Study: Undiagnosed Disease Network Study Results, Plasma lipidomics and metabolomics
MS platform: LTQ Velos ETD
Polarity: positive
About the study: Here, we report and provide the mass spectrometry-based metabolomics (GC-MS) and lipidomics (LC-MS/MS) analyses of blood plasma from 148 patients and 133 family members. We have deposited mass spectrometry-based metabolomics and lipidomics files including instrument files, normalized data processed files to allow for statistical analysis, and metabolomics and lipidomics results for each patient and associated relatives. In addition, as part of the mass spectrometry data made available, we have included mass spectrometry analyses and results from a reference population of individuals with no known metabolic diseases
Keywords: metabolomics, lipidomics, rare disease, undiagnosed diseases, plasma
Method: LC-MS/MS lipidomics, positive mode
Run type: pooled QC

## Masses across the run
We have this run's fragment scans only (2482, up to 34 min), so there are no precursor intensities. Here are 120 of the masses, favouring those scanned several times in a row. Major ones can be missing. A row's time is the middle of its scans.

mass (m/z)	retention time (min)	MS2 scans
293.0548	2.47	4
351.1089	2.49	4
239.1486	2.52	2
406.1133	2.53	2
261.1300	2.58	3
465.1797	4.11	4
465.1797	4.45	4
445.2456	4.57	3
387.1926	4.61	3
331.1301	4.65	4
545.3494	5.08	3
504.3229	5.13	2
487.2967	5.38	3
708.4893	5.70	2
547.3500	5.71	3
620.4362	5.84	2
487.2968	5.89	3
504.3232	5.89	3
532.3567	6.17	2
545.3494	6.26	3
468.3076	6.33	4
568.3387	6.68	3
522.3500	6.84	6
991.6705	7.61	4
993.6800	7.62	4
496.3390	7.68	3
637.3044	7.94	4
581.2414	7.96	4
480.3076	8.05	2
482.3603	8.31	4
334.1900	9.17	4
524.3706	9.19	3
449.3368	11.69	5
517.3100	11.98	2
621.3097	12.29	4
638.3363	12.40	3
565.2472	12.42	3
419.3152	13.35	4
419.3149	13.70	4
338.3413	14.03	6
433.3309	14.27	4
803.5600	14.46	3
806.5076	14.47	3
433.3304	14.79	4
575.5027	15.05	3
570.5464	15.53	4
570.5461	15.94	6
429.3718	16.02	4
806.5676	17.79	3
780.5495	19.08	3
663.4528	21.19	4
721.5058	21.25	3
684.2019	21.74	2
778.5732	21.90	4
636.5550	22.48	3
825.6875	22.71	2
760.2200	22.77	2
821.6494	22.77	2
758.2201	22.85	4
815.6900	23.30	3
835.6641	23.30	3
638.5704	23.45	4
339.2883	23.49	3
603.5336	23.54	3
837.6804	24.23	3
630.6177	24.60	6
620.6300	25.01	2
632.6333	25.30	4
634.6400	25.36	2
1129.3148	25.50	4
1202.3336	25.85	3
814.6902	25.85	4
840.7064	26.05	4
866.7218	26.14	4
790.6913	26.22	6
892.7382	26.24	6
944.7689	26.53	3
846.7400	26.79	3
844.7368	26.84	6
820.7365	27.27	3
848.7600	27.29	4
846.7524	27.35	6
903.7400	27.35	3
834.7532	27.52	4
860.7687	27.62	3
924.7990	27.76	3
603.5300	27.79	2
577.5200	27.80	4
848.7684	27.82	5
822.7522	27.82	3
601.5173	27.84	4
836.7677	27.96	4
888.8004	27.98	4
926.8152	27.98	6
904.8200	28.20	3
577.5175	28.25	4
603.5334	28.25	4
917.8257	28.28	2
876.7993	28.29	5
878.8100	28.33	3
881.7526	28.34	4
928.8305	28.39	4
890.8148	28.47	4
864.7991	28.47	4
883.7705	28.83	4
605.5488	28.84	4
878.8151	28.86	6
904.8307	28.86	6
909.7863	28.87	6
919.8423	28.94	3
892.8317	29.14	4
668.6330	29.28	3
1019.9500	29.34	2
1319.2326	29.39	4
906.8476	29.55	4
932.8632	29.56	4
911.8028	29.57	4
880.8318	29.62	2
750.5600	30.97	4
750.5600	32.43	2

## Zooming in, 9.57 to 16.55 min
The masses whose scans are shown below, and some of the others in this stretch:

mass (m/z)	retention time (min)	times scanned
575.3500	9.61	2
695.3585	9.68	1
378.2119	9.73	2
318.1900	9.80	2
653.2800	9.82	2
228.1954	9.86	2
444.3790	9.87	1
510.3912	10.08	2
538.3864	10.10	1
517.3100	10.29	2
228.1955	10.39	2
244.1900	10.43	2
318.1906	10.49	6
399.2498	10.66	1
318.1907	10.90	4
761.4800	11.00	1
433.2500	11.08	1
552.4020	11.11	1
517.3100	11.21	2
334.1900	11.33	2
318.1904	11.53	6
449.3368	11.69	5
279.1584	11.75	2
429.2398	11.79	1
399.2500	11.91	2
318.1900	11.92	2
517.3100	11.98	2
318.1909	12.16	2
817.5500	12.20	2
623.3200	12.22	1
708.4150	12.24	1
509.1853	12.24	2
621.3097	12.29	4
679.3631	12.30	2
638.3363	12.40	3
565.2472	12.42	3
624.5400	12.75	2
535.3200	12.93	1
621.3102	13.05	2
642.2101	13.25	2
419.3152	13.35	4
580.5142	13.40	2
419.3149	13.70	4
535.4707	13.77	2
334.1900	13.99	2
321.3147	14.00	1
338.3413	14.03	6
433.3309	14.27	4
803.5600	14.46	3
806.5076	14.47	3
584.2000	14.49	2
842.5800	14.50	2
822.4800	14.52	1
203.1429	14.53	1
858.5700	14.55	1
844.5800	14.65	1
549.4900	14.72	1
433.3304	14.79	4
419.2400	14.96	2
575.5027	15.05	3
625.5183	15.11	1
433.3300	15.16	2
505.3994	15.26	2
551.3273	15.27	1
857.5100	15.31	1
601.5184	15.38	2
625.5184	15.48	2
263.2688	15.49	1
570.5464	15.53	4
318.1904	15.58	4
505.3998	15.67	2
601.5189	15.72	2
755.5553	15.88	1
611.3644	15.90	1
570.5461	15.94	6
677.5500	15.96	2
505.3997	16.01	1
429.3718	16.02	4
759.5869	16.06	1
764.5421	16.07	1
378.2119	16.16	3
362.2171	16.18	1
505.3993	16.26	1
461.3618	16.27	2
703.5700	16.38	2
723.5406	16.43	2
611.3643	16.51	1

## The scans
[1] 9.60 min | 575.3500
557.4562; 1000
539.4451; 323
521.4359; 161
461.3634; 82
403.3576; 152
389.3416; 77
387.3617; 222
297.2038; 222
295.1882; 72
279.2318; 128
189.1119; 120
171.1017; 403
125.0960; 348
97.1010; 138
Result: By mass alone: 171.1017 C9H15O3+, 125.0960 C8H13O+, 97.1010 C7H13+.

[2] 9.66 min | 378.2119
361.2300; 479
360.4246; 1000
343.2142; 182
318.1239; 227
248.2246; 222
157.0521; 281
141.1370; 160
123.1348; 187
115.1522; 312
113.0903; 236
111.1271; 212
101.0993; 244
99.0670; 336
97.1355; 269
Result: Best ion formula, uncertain: C17H32NO8+. A better scan would help confirm this.

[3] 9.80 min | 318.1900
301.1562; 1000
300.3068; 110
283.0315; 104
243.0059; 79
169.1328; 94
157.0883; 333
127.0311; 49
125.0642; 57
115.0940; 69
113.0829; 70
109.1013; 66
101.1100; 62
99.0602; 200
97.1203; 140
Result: Composition C15H28NO6+; not identified further. A better scan would help confirm this. Much of the strong signal is not assigned to this ion.

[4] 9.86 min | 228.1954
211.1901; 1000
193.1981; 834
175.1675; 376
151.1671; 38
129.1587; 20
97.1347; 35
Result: Best ion formula, uncertain: C13H26NO2+. A better scan would help confirm this. Much of the strong signal is not assigned to this ion.

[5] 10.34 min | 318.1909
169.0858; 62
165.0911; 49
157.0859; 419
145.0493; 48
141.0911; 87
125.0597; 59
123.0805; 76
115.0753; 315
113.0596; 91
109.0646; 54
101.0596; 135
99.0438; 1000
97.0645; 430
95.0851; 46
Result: Composition C15H28NO6+; not identified further.
Fragment ions: 95.0851 C7H11+ | 97.0645 C6H9O+ | 99.0438 C5H7O2+ | 101.0596 C5H9O2+ | 109.0646 C7H9O+ | 113.0596 C6H9O2+ | 115.0753 C6H11O2+ | 123.0805 C8H11O+ loss of C7H17NO5 | 125.0597 C7H9O2+ loss of C8H19NO4 | 141.0911 C8H13O2+ loss of C7H15NO4 | 145.0493 C6H9O4+ loss of C9H19NO2 | 157.0859 C8H13O3+ loss of C7H15NO3 | 165.0911 C10H13O2+ | 169.0858 C9H13O3+ loss of C6H15NO3

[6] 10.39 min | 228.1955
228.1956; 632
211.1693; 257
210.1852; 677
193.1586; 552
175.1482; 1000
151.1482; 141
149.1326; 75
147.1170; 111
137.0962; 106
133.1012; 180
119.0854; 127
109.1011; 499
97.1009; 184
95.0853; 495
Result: Composition C13H26NO2+; not identified further. Likely class: Fatty Acyls.
Fragment ions: 95.0853 C7H11+ loss of C6H15NO2 | 97.1009 C7H13+ loss of C6H13NO2 | 109.1011 C8H13+ loss of C5H13NO2 | 119.0854 C9H11+ | 133.1012 C10H13+ | 147.1170 C11H15+ | 149.1326 C11H17+ | 151.1482 C11H19+ loss of C2H7NO2 | 175.1482 C13H19+ loss of 2 H2O + NH3 | 193.1586 C13H21O+ loss of H2O + NH3 | 210.1852 C13H24NO+ loss of H2O | 211.1693 C13H23O2+ loss of NH3 | 228.1956 C13H26NO2+ precursor

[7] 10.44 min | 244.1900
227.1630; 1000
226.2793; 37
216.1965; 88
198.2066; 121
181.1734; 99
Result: Composition C13H26NO3+; not identified further.
Fragment ions: 216.1965 C12H26NO2+ loss of CO | 227.1630 C13H23O3+ loss of NH3

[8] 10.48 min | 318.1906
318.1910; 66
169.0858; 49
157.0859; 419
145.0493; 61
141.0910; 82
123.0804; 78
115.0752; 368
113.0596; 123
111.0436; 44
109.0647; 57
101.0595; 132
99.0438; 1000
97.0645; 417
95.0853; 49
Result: Composition C15H28NO6+; not identified further.
Fragment ions: 95.0853 C7H11+ | 97.0645 C6H9O+ | 99.0438 C5H7O2+ | 101.0595 C5H9O2+ | 109.0647 C7H9O+ | 111.0436 C6H7O2+ | 113.0596 C6H9O2+ | 115.0752 C6H11O2+ | 123.0804 C8H11O+ loss of C7H17NO5 | 141.0910 C8H13O2+ loss of C7H15NO4 | 145.0493 C6H9O4+ loss of C9H19NO2 | 157.0859 C8H13O3+ loss of C7H15NO3 | 169.0858 C9H13O3+ loss of C6H15NO3 | 318.1910 C15H28NO6+ precursor

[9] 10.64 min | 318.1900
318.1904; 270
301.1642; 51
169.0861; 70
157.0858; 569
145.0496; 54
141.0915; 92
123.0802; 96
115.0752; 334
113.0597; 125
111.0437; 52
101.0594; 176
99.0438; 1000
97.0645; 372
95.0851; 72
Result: Ion C15H28NO6+, likely [M+NH4]+ of C15H24O6; structure open.
Fragment ions: 95.0851 C7H11+ | 97.0645 C6H9O+ | 99.0438 C5H7O2+ | 101.0594 C5H9O2+ | 111.0437 C6H7O2+ | 113.0597 C6H9O2+ | 115.0752 C6H11O2+ | 123.0802 C8H11O+ loss of C7H17NO5 | 141.0915 C8H13O2+ loss of C7H15NO4 | 145.0496 C6H9O4+ loss of C9H19NO2 | 157.0858 C8H13O3+ loss of C7H15NO3 | 169.0861 C9H13O3+ loss of C6H15NO3 | 301.1642 C15H25O6+ loss of NH3 | 318.1904 C15H28NO6+ precursor

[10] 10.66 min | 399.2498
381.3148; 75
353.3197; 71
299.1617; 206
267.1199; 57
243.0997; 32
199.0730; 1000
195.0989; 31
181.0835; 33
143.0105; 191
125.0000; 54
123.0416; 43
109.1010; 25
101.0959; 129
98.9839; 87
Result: Tentative: Tri(butoxyethyl)phosphate (C18H39O7P, [M+H]+), CCCCOCCOP(=O)(OCCOCCCC)OCCOCCCC, or a close isomer.
Fragment ions: 98.9839 H4O4P+ | 101.0959 C6H13O+ | 125.0000 C2H6O4P+ | 143.0105 C2H8O5P+ | 199.0730 C6H16O5P+ | 243.0997 C8H20O6P+ loss of C10H20O | 299.1617 C12H28O6P+ loss of C6H12O

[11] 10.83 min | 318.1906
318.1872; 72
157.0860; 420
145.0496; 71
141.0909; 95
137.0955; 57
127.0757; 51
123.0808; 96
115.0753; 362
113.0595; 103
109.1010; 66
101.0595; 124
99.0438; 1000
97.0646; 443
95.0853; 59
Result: Composition C15H28NO6+; not identified further.
Fragment ions: 95.0853 C7H11+ | 97.0646 C6H9O+ | 99.0438 C5H7O2+ | 101.0595 C5H9O2+ | 109.1010 C8H13+ | 113.0595 C6H9O2+ | 115.0753 C6H11O2+ | 123.0808 C8H11O+ loss of C7H17NO5 | 127.0757 C7H11O2+ loss of C8H17NO4 | 137.0955 C9H13O+ loss of C6H15NO5 | 141.0909 C8H13O2+ loss of C7H15NO4 | 145.0496 C6H9O4+ loss of C9H19NO2 | 157.0860 C8H13O3+ loss of C7H15NO3 | 318.1872 C15H28NO6+ precursor

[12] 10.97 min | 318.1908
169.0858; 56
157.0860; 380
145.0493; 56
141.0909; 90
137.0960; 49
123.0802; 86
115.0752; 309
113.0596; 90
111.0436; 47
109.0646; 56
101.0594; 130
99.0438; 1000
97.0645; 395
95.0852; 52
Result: Composition C15H28NO6+; not identified further.
Fragment ions: 95.0852 C7H11+ | 97.0645 C6H9O+ | 99.0438 C5H7O2+ | 101.0594 C5H9O2+ | 109.0646 C7H9O+ | 111.0436 C6H7O2+ | 113.0596 C6H9O2+ | 115.0752 C6H11O2+ | 123.0802 C8H11O+ loss of C7H17NO5 | 137.0960 C9H13O+ loss of C6H15NO5 | 141.0909 C8H13O2+ loss of C7H15NO4 | 145.0493 C6H9O4+ loss of C9H19NO2 | 157.0860 C8H13O3+ loss of C7H15NO3 | 169.0858 C9H13O3+ loss of C6H15NO3

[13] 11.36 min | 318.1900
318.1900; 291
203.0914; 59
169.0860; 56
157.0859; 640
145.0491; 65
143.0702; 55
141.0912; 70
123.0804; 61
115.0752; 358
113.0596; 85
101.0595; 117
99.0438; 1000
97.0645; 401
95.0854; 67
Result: Ion C15H28NO6+, likely [M+NH4]+ of C15H24O6; structure open.
Fragment ions: 95.0854 C7H11+ | 97.0645 C6H9O+ | 99.0438 C5H7O2+ | 101.0595 C5H9O2+ | 113.0596 C6H9O2+ | 115.0752 C6H11O2+ | 123.0804 C8H11O+ loss of C7H17NO5 | 141.0912 C8H13O2+ loss of C7H15NO4 | 143.0702 C7H11O3+ loss of C8H17NO3 | 145.0491 C6H9O4+ loss of C9H19NO2 | 157.0859 C8H13O3+ loss of C7H15NO3 | 169.0860 C9H13O3+ loss of C6H15NO3 | 203.0914 C9H15O5+ loss of C6H13NO | 318.1900 C15H28NO6+ precursor

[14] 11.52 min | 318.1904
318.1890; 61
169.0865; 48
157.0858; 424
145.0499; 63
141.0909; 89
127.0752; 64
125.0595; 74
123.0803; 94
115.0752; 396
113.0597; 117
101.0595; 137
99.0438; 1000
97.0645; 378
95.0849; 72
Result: Composition C15H28NO6+; not identified further.
Fragment ions: 95.0849 C7H11+ | 97.0645 C6H9O+ | 99.0438 C5H7O2+ | 101.0595 C5H9O2+ | 113.0597 C6H9O2+ | 115.0752 C6H11O2+ | 123.0803 C8H11O+ loss of C7H17NO5 | 125.0595 C7H9O2+ loss of C8H19NO4 | 127.0752 C7H11O2+ loss of C8H17NO4 | 141.0909 C8H13O2+ loss of C7H15NO4 | 145.0499 C6H9O4+ loss of C9H19NO2 | 157.0858 C8H13O3+ loss of C7H15NO3 | 169.0865 C9H13O3+ loss of C6H15NO3 | 318.1890 C15H28NO6+ precursor

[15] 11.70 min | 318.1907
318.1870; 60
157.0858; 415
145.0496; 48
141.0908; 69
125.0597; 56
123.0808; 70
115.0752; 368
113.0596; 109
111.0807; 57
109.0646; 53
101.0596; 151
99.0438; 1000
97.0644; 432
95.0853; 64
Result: Ion C15H28NO6+, likely [M+NH4]+ of C15H24O6; structure open.
Fragment ions: 95.0853 C7H11+ | 97.0644 C6H9O+ | 99.0438 C5H7O2+ | 101.0596 C5H9O2+ | 109.0646 C7H9O+ | 111.0807 C7H11O+ | 113.0596 C6H9O2+ | 115.0752 C6H11O2+ | 123.0808 C8H11O+ loss of C7H17NO5 | 125.0597 C7H9O2+ loss of C8H19NO4 | 141.0908 C8H13O2+ loss of C7H15NO4 | 145.0496 C6H9O4+ loss of C9H19NO2 | 157.0858 C8H13O3+ loss of C7H15NO3 | 318.1870 C15H28NO6+ precursor

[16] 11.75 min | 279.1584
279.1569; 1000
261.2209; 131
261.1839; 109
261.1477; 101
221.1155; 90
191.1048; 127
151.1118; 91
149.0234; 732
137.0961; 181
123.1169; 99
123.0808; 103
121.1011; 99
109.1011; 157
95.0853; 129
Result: Ion C16H23O4+, likely [M+H]+ of C16H22O4; structure open.
Fragment ions: 95.0853 C7H11+ loss of C9H12O4 | 109.1011 C8H13+ loss of C8H10O4 | 121.1011 C9H13+ loss of C7H10O4 | 123.0808 C8H11O+ loss of C8H12O3 | 123.1169 C9H15+ loss of C7H8O4 | 137.0961 C9H13O+ loss of C7H10O3 | 149.0234 C8H5O3+ loss of C8H18O | 151.1118 C10H15O+ loss of C6H8O3 | 261.1477 C16H21O3+ loss of H2O | 279.1569 C16H23O4+ precursor

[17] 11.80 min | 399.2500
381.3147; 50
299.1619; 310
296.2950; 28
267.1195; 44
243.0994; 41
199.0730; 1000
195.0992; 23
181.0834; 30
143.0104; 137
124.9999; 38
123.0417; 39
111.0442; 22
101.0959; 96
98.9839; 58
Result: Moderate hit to Tri(butoxyethyl)phosphate, CCCCOCCOP(=O)(OCCOCCCC)OCCOCCCC; C18H39O7P as [M+H]+. The formula is firmer than the structure.
Fragment ions: 98.9839 H4O4P+ | 101.0959 C6H13O+ | 124.9999 C2H6O4P+ | 143.0104 C2H8O5P+ | 199.0730 C6H16O5P+ | 243.0994 C8H20O6P+ loss of C10H20O | 299.1619 C12H28O6P+ loss of C6H12O

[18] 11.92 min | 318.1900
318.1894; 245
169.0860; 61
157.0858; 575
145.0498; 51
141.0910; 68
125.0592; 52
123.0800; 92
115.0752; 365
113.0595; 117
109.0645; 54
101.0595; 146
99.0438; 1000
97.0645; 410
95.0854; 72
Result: Ion C15H28NO6+, likely [M+NH4]+ of C15H24O6; structure open.
Fragment ions: 95.0854 C7H11+ | 97.0645 C6H9O+ | 99.0438 C5H7O2+ | 101.0595 C5H9O2+ | 109.0645 C7H9O+ | 113.0595 C6H9O2+ | 115.0752 C6H11O2+ | 123.0800 C8H11O+ loss of C7H17NO5 | 125.0592 C7H9O2+ loss of C8H19NO4 | 141.0910 C8H13O2+ loss of C7H15NO4 | 145.0498 C6H9O4+ loss of C9H19NO2 | 157.0858 C8H13O3+ loss of C7H15NO3 | 169.0860 C9H13O3+ loss of C6H15NO3 | 318.1894 C15H28NO6+ precursor

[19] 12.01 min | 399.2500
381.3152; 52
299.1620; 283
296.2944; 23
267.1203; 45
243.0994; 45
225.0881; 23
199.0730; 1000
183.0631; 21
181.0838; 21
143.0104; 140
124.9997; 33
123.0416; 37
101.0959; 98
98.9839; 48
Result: Tentative: Tri(butoxyethyl)phosphate (C18H39O7P, [M+H]+), CCCCOCCOP(=O)(OCCOCCCC)OCCOCCCC, or a close isomer.
Fragment ions: 98.9839 H4O4P+ | 101.0959 C6H13O+ | 124.9997 C2H6O4P+ | 143.0104 C2H8O5P+ | 199.0730 C6H16O5P+ | 225.0881 C8H18O5P+ loss of C10H22O2 | 243.0994 C8H20O6P+ loss of C10H20O | 299.1620 C12H28O6P+ loss of C6H12O

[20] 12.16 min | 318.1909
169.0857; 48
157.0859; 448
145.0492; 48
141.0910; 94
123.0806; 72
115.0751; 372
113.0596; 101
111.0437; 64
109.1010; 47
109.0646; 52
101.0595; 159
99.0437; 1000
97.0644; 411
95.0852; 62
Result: Composition C15H28NO6+; not identified further.
Fragment ions: 95.0852 C7H11+ | 97.0644 C6H9O+ | 99.0437 C5H7O2+ | 101.0595 C5H9O2+ | 109.0646 C7H9O+ | 109.1010 C8H13+ | 111.0437 C6H7O2+ | 113.0596 C6H9O2+ | 115.0751 C6H11O2+ | 123.0806 C8H11O+ loss of C7H17NO5 | 141.0910 C8H13O2+ loss of C7H15NO4 | 145.0492 C6H9O4+ loss of C9H19NO2 | 157.0859 C8H13O3+ loss of C7H15NO3 | 169.0857 C9H13O3+ loss of C6H15NO3

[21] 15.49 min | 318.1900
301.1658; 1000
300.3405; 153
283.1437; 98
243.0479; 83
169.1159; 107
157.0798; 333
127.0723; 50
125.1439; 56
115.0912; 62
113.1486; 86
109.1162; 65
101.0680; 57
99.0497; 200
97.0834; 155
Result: Composition C15H28NO6+; not identified further. A better scan would help confirm this.

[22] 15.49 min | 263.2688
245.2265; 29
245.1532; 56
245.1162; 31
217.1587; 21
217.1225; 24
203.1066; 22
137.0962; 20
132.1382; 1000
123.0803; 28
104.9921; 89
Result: Best ion formula, uncertain: C14H35N2O2+.
Fragment ions: 132.1382 C7H18NO+ loss of C7H17NO

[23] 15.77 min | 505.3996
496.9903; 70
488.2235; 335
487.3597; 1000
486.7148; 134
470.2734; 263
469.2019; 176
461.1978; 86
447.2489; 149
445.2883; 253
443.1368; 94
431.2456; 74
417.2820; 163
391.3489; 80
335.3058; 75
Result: Best ion formula, uncertain: C30H53N2O4+. A better scan would help confirm this.

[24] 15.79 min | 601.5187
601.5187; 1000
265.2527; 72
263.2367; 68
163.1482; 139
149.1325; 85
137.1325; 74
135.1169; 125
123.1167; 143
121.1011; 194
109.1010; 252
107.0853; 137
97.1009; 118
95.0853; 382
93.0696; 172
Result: Ion C39H69O4+, likely [M+H-H2O]+ of C39H70O5; structure open.
Fragment ions: 93.0696 C7H9+ | 95.0853 C7H11+ | 97.1009 C7H13+ | 107.0853 C8H11+ | 109.1010 C8H13+ | 121.1011 C9H13+ | 123.1167 C9H15+ | 135.1169 C10H15+ | 137.1325 C10H17+ | 149.1325 C11H17+ | 163.1482 C12H19+ | 263.2367 C18H31O+ | 265.2527 C18H33O+ | 601.5187 C39H69O4+ precursor

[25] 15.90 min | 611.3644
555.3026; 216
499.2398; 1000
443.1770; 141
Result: Best ion formula, uncertain: C40H52O3P+.
Chance of each structure for C40H51O3P [M+H]+: CC(C)(C)c1ccc(OP(Oc2ccc(-c3ccccc3)cc2)Oc2ccc(C(C)(C)C)cc2C(C)(C)C)c(C(C)(C)C)c1 (in silico) (10%) | other (90%)
Fragment ions: 443.1770 C28H28O3P+ loss of C12H24 | 499.2398 C32H36O3P+ loss of C8H16 | 555.3026 C36H44O3P+ loss of C4H8

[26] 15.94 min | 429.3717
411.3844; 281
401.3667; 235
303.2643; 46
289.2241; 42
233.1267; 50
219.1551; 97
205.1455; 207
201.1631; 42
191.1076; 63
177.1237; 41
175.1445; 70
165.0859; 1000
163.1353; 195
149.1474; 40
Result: Composition C29H49O2+; not identified further. A better scan would help confirm this. Much of the strong signal is not assigned to this ion.

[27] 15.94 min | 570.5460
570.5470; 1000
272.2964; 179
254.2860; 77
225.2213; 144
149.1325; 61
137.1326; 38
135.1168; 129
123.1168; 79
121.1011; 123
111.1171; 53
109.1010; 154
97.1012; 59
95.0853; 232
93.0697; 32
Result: By mass alone: 149.1325 C11H17+, 137.1326 C10H17+, 135.1168 C10H15+, 123.1168 C9H15+, 121.1011 C9H13+, 111.1171 C8H15+, 109.1010 C8H13+, 97.1012 C7H13+, 95.0853 C7H11+, 93.0697 C7H9+.

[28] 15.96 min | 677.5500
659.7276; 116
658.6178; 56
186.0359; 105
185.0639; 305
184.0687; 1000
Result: Likely inorganic or metal-containing ion. A better scan would help confirm this.

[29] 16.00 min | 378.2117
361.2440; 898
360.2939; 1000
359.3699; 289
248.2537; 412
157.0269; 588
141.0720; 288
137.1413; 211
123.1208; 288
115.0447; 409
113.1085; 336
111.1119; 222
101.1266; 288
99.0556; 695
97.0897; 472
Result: By mass alone: 99.0556 C4H7N2O+.

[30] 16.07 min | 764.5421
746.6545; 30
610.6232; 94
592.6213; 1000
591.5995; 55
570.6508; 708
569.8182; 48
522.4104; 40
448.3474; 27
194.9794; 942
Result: Best ion formula, uncertain: C40H79NO10P+. A better scan would help confirm this. Much of the strong signal is not assigned to this ion.

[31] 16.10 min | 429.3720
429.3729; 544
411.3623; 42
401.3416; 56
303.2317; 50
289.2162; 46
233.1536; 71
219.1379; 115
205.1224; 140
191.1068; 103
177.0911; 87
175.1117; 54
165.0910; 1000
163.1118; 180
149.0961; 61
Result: Composition C29H49O2+; not identified further.
Fragment ions: 149.0961 C10H13O+ | 163.1118 C11H15O+ | 165.0910 C10H13O2+ | 175.1117 C12H15O+ | 177.0911 C11H13O2+ | 191.1068 C12H15O2+ | 205.1224 C13H17O2+ | 219.1379 C14H19O2+ | 233.1536 C15H21O2+ loss of C14H28 | 289.2162 C19H29O2+ loss of C10H20 | 303.2317 C20H31O2+ loss of C9H18 | 401.3416 C27H45O2+ loss of C2H4 | 411.3623 C29H47O+ loss of H2O | 429.3729 C29H49O2+ precursor

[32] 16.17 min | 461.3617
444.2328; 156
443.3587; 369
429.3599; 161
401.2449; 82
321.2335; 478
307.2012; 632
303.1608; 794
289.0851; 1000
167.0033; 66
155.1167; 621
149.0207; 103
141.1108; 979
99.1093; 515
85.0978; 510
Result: Best ion formula, uncertain: C29H49O4+. A better scan would help confirm this. Much of the strong signal is not assigned to this ion.

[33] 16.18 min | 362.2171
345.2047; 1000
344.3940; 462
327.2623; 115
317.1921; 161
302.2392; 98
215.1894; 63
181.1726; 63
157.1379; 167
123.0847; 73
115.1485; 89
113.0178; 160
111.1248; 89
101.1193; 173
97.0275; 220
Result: Composition C17H32NO7+; not identified further. A better scan would help confirm this.

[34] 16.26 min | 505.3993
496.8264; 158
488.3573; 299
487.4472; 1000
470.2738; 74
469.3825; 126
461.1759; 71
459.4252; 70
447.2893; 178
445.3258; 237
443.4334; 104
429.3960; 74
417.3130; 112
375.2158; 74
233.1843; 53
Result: Best ion formula, uncertain: C30H53N2O4+. A better scan would help confirm this.

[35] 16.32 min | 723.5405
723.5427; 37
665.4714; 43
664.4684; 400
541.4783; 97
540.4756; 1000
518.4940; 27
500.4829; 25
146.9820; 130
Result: A weak lead: SM 34:2;O2, C39H77N2O6P, [M+Na]+.
Fragment ions: 146.9820 C2H5NaO4P+ | 664.4684 C36H68NNaO6P+ loss of C3H9N | 723.5427 C39H77N2NaO6P+ precursor

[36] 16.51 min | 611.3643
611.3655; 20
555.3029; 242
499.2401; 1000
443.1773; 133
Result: Best ion formula, uncertain: C40H52O3P+.
Chance of each structure for C40H51O3P [M+H]+: CC(C)(C)c1ccc(OP(Oc2ccc(-c3ccccc3)cc2)Oc2ccc(C(C)(C)C)cc2C(C)(C)C)c(C(C)(C)C)c1 (in silico) (10%) | other (90%)
Fragment ions: 443.1773 C28H28O3P+ loss of C12H24 | 499.2401 C32H36O3P+ loss of C8H16 | 555.3029 C36H44O3P+ loss of C4H8 | 611.3655 C40H52O3P+ precursor

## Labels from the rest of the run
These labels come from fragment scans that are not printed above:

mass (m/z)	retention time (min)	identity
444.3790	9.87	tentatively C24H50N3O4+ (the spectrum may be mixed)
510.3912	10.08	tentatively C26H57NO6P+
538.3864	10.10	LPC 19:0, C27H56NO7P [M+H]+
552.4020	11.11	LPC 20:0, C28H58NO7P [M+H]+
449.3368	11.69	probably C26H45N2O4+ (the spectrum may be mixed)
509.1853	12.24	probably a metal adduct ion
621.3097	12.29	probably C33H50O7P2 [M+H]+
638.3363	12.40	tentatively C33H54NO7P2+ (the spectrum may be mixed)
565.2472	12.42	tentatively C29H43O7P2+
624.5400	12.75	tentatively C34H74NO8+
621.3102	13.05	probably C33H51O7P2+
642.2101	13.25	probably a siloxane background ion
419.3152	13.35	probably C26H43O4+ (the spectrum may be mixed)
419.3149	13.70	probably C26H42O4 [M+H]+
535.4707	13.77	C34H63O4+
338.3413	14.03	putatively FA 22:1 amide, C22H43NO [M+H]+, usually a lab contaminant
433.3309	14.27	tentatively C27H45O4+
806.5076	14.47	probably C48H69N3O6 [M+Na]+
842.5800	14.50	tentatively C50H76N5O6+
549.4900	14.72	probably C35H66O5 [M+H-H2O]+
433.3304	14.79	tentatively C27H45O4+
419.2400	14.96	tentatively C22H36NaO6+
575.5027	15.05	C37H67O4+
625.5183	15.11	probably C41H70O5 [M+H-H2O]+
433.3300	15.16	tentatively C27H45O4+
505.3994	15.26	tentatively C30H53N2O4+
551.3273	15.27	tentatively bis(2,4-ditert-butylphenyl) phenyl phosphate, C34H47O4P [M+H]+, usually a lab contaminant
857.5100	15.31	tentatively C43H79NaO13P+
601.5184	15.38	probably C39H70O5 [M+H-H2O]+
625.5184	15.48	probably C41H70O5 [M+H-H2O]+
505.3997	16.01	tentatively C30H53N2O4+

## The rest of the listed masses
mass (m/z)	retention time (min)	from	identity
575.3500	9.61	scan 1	not assigned
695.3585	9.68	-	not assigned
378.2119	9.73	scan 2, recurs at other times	tentatively C17H32NO8+ (perhaps background, or a peak's tail)
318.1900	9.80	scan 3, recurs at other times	probably C15H28NO6+ (the spectrum may be mixed) (perhaps background, or a peak's tail)
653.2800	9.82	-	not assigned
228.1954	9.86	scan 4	tentatively C13H26NO2+ (the spectrum may be mixed)
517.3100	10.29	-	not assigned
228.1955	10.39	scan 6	C13H26NO2+
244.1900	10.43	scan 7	C13H26NO3+
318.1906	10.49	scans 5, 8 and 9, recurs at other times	probably C15H24O6 [M+NH4]+ (perhaps background, or a peak's tail)
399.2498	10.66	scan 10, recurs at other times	tentatively Tri(butoxyethyl)phosphate or an isomer, C18H39O7P [M+H]+, usually a lab contaminant (perhaps background, or a peak's tail)
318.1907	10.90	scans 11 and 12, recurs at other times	C15H28NO6+ (perhaps background, or a peak's tail)
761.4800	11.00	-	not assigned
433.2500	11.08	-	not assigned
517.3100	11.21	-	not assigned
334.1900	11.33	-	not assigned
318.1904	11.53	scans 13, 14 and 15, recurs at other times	probably C15H24O6 [M+NH4]+ (perhaps background, or a peak's tail)
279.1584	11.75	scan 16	probably C16H22O4 [M+H]+
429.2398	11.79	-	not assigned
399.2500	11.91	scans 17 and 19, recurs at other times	tentatively Tri(butoxyethyl)phosphate or an isomer, C18H39O7P [M+H]+, usually a lab contaminant (perhaps background, or a peak's tail)
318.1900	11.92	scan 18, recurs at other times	probably C15H24O6 [M+NH4]+ (perhaps background, or a peak's tail)
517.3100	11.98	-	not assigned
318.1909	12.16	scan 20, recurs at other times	C15H28NO6+ (perhaps background, or a peak's tail)
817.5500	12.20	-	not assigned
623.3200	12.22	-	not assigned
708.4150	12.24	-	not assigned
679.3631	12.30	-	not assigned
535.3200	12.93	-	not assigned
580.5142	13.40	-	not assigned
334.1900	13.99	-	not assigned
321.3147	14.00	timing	probably [M+H-NH3]+ of the molecule that gives 338.3413 (putatively FA 22:1 amide), usually a lab contaminant
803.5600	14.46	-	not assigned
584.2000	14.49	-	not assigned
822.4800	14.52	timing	probably [M+K]+ of the molecule that gives 806.5076 (C48H69N3O6)
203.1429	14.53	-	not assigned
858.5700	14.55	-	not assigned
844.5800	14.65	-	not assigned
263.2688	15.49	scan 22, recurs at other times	tentatively C14H35N2O2+ (perhaps background, or a peak's tail)
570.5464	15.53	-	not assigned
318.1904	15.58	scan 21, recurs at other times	probably C15H28NO6+ (perhaps background, or a peak's tail)
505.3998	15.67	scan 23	tentatively C30H53N2O4+
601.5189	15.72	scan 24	probably C39H70O5 [M+H-H2O]+
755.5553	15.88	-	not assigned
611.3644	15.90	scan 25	tentatively C40H52O3P+
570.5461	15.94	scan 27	not assigned
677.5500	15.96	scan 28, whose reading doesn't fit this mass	not assigned
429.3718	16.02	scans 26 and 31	probably C29H49O2+ (the spectrum may be mixed)
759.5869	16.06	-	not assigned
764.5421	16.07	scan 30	tentatively C40H79NO10P+ (the spectrum may be mixed)
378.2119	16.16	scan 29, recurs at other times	not assigned (perhaps background, or a peak's tail)
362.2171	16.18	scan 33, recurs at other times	probably C17H32NO7+ (perhaps background, or a peak's tail)
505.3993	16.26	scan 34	tentatively C30H53N2O4+
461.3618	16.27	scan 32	tentatively C29H49O4+ (the spectrum may be mixed)
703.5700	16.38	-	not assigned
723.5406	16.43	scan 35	tentatively SM 34:2;O2, C39H77N2O6P [M+Na]+
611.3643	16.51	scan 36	tentatively C40H52O3P+

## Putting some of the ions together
- At 14.03 min, 2 masses probably come from one molecule, putatively FA 22:1 amide (C22H43NO), usually a lab contaminant: 338.3413 [M+H]+ and 321.3147 [M+H-NH3]+.
- At 14.47 min, 2 masses probably come from one molecule, C48H69N3O6: 806.5076 [M+Na]+ and 822.4800 [M+K]+.